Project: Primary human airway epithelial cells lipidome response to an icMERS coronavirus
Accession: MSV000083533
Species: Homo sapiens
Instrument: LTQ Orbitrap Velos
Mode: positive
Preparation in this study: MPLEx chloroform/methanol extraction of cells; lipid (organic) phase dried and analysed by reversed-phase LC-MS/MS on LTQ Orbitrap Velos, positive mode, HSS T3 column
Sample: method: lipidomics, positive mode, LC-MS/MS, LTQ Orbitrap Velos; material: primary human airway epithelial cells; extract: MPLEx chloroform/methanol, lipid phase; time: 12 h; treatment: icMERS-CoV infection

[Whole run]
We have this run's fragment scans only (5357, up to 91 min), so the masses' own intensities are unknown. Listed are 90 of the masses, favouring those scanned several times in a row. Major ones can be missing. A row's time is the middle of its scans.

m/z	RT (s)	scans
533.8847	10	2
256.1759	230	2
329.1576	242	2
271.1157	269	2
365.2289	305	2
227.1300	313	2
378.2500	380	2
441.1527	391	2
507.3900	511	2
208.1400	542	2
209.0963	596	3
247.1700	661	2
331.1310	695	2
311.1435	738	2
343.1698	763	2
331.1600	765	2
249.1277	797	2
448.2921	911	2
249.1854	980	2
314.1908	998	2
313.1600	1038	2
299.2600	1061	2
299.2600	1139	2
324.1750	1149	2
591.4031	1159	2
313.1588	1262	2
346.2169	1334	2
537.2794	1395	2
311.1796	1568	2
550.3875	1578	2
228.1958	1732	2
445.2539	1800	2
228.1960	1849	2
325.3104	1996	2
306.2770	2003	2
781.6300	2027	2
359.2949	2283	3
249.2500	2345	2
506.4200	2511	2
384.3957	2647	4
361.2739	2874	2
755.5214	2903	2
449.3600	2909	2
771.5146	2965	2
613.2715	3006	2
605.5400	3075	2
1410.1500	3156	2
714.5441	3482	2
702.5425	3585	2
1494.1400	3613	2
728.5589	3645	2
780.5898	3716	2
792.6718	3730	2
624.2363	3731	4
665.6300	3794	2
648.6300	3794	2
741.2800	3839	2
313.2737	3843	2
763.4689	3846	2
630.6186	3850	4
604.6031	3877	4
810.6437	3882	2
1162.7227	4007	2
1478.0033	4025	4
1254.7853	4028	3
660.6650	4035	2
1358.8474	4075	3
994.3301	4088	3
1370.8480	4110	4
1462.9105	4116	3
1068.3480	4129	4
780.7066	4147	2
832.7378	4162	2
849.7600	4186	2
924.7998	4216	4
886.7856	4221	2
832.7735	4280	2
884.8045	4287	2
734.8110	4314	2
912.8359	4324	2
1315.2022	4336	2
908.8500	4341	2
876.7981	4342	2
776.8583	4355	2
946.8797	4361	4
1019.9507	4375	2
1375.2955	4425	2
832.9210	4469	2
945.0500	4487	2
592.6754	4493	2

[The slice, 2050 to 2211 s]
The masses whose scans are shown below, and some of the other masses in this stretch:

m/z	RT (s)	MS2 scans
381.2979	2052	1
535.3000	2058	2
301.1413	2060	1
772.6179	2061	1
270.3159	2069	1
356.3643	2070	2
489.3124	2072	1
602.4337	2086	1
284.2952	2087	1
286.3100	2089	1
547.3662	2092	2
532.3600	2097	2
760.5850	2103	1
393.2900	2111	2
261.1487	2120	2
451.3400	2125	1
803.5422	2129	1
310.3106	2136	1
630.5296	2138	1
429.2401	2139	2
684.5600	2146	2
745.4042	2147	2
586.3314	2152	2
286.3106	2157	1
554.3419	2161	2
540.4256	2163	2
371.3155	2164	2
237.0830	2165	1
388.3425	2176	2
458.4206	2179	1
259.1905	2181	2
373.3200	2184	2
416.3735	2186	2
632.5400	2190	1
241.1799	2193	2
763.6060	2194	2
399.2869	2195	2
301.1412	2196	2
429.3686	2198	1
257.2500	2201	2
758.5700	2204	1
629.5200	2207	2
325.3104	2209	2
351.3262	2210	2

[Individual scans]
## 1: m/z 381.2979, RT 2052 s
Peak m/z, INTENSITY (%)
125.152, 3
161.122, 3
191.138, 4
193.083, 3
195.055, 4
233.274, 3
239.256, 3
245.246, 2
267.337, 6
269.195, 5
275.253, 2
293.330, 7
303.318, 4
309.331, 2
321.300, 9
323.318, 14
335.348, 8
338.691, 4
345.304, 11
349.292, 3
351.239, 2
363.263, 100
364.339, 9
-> Tentative composition C21H42NaO4+. This ion alone may not settle the call.

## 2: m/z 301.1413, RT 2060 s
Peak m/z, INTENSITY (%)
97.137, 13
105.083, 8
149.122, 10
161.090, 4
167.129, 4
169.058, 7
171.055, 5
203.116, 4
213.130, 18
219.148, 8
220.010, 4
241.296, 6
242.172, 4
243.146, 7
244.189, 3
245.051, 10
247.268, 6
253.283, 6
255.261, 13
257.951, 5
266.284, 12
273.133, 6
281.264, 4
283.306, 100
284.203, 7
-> Composition C16H22NaO4+; not identified further. This ion alone may not settle the call.

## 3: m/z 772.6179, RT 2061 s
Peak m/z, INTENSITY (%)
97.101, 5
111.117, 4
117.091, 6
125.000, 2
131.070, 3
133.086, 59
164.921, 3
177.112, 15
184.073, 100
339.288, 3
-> Lipid: PC O-36:2 (C44H86NO7P, [M+H]+).
Peak assignments: 97.101 C7H13+; 117.091 C6H13O2+; 184.073 C5H15NO4P+

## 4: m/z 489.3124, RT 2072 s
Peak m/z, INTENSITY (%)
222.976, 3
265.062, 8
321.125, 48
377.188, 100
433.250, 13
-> Likely formula C29H45O4P ([M+H]+, ion C29H46O4P+). Class: Organic phosphoric acids and derivatives.
Peak assignments: 265.062 C13H14O4P+; 321.125 C17H22O4P+; 377.188 C21H30O4P+; 433.250 C25H38O4P+

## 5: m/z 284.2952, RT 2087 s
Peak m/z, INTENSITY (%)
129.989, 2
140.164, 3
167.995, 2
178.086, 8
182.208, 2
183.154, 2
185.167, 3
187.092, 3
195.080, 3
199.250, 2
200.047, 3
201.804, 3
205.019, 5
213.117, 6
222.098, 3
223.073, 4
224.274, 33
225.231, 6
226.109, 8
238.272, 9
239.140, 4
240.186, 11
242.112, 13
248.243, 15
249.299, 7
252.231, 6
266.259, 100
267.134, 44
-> Tentative composition C18H38NO+.

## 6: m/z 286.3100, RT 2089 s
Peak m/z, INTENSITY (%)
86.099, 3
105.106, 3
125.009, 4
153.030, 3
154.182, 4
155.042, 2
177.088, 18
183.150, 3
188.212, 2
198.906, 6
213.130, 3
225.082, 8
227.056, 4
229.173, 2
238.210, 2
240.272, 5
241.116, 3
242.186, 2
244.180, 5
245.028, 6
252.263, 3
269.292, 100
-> Tentative composition C18H40NO+.

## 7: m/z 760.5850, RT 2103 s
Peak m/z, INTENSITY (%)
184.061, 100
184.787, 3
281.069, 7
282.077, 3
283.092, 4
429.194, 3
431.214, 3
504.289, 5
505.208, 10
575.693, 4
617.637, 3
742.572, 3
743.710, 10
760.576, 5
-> Composition C42H83NO8P+; not identified further. Class: Glycerophospholipids.
Peak assignments: 184.061 C8H10NO4+

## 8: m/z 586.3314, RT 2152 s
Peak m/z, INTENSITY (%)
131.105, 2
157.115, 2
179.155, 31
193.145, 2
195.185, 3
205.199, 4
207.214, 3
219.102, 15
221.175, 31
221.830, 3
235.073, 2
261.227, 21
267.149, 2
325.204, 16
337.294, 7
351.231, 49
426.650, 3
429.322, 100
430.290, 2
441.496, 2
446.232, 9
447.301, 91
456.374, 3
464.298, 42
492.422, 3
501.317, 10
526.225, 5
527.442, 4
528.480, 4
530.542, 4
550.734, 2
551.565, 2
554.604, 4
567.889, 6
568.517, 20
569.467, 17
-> Tentative formulas, best first: C32H48N3O5S+ 0.08.

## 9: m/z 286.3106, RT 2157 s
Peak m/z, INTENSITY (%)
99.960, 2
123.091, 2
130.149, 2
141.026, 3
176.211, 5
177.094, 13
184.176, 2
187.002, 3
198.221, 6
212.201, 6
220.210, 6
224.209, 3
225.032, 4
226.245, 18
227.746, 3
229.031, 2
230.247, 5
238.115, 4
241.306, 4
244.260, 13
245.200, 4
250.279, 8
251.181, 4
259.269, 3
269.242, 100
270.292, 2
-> Tentative composition C18H40NO+.

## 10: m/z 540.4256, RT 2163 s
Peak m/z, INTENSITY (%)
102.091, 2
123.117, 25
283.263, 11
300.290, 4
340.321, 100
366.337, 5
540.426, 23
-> Composition C31H58NO6+; not identified further. Class: Fatty Acyls.
Peak assignments: 123.117 C9H15+; 283.263 C18H35O2+; 340.321 C21H42NO2+; 366.337 C23H44NO2+; 540.426 C31H58NO6+ precursor

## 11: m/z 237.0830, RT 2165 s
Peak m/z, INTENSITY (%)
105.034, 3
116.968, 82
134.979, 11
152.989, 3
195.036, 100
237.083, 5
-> Likely inorganic or metal-containing ion.

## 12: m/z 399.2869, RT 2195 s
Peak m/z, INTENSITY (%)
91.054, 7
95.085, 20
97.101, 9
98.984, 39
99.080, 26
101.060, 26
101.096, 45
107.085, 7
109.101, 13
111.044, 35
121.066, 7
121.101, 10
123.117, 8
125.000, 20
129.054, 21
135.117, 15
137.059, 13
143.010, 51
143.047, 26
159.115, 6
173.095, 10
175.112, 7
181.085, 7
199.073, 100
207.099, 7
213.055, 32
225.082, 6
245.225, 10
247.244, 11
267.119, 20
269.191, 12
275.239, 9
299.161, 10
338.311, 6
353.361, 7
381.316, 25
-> Tentative composition C24H40NaO3+.
Peak assignments: 91.054 C7H7+; 95.085 C7H11+; 97.101 C7H13+; 99.080 C6H11O+; 101.060 C5H9O2+; 101.096 C6H13O+; 107.085 C8H11+; 109.101 C8H13+; 111.044 C6H7O2+; 121.066 C8H9O+; 121.101 C9H13+; 123.117 C9H15+; 129.054 C6H9O3+; 135.117 C10H15+; 137.059 C8H9O2+; 143.010 C7H4NaO2+; 143.047 C8H8NaO+; 173.095 C12H13O+; 175.112 C12H15O+; 181.085 C10H13O3+; 199.073 C11H12NaO2+; 207.099 C10H16NaO3+; 275.239 C19H31O+; 299.161 C17H24NaO3+

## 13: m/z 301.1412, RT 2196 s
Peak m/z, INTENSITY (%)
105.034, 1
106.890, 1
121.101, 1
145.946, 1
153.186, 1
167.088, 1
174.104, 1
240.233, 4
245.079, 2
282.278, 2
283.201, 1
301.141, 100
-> Likely formula C16H22O4 ([M+Na]+, ion C16H22NaO4+).

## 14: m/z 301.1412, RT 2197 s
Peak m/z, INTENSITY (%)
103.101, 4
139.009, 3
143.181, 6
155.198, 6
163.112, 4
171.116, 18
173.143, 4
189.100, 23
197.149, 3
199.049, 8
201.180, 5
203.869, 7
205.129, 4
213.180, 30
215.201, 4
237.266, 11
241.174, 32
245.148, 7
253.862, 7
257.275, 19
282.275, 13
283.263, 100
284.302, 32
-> Tentative composition C16H22NaO4+. A better scan would help confirm this.

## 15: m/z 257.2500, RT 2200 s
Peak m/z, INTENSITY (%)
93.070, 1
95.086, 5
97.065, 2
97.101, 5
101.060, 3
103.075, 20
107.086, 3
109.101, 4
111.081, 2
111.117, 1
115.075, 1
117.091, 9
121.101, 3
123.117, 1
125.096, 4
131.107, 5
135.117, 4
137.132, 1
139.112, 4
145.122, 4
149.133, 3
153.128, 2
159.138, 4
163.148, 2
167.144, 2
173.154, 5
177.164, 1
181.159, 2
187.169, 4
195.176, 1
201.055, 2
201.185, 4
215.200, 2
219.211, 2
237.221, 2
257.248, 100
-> Tentative composition C16H33O2+.
Peak assignments: 93.070 C7H9+; 95.086 C7H11+; 97.065 C6H9O+; 97.101 C7H13+; 101.060 C5H9O2+; 103.075 C5H11O2+; 107.086 C8H11+; 109.101 C8H13+; 111.081 C7H11O+; 111.117 C8H15+; 115.075 C6H11O2+; 117.091 C6H13O2+; 121.101 C9H13+; 123.117 C9H15+; 125.096 C8H13O+; 131.107 C7H15O2+; 135.117 C10H15+; 139.112 C9H15O+; 145.122 C8H17O2+; 159.138 C9H19O2+; 173.154 C10H21O2+; 177.164 C13H21+; 187.169 C11H23O2+; 195.176 C13H23O+; 201.185 C12H25O2+; 215.200 C13H27O2+; 257.248 C16H33O2+ precursor
Structure candidates for C16H32O2 [M+H]+, most likely first: 18% Methyl pentadecanoate, CCCCCCCCCCCCCCC(=O)OC; 82% other

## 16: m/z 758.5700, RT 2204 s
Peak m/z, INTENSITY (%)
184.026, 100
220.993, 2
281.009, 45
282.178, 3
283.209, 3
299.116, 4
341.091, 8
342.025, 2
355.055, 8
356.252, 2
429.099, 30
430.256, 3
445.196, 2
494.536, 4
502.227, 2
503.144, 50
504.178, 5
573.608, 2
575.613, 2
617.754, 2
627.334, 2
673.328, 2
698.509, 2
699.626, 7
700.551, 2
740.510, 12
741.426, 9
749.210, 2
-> Tentative composition C42H81NO8P+. Much of the strong signal is not assigned to this ion.

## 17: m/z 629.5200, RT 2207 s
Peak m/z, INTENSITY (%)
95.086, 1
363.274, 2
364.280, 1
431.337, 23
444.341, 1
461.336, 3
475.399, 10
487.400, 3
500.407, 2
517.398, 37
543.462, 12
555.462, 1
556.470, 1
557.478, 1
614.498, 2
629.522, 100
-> Tentative formulas, best first: C34H69N4O6+ 0.09.

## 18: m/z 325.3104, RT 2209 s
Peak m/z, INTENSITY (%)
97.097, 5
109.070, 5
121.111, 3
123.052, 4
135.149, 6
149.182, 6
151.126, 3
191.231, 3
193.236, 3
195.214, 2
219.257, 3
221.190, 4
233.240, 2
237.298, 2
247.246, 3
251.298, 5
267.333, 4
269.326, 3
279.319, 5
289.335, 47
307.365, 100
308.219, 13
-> Composition C21H41O2+; not identified further. A better scan would help confirm this. Much of the strong signal is not assigned to this ion.

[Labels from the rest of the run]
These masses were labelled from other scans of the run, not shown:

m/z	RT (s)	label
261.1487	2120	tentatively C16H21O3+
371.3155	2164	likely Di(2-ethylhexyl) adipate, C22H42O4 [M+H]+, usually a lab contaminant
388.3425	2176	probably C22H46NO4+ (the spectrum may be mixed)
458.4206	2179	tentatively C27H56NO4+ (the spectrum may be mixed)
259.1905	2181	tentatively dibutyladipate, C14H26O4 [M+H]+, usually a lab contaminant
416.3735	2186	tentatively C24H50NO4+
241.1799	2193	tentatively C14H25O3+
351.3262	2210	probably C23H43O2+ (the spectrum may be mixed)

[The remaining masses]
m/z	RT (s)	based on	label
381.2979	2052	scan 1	tentatively C21H42NaO4+
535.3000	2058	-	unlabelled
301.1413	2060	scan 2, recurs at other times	probably C16H22NaO4+ (perhaps background, or a peak's tail)
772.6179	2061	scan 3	PC O-36:2, C44H86NO7P [M+H]+
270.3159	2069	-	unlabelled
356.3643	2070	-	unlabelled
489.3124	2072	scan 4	probably C29H45O4P [M+H]+
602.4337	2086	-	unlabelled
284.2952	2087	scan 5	tentatively C18H38NO+
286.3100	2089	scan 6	tentatively C18H40NO+
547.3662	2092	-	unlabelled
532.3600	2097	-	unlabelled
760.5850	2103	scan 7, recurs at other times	C42H83NO8P+ (perhaps background, or a peak's tail)
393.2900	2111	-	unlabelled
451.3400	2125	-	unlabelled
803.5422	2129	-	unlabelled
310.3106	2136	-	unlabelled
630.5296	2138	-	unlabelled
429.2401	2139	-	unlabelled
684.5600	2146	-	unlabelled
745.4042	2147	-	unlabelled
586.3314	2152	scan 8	unlabelled
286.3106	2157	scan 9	tentatively C18H40NO+
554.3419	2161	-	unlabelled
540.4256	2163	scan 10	C31H58NO6+
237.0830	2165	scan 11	probably an inorganic or metal-containing ion
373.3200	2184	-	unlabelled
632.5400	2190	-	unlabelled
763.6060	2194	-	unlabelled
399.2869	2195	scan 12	tentatively C24H40NaO3+
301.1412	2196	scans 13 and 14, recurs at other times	probably C16H22O4 [M+Na]+ (perhaps background, or a peak's tail)
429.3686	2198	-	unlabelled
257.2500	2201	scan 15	tentatively C16H33O2+
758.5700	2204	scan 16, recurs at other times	tentatively C42H81NO8P+ (the spectrum may be mixed) (perhaps background, or a peak's tail)
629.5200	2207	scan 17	unlabelled
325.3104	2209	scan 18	probably C21H41O2+ (the spectrum may be mixed)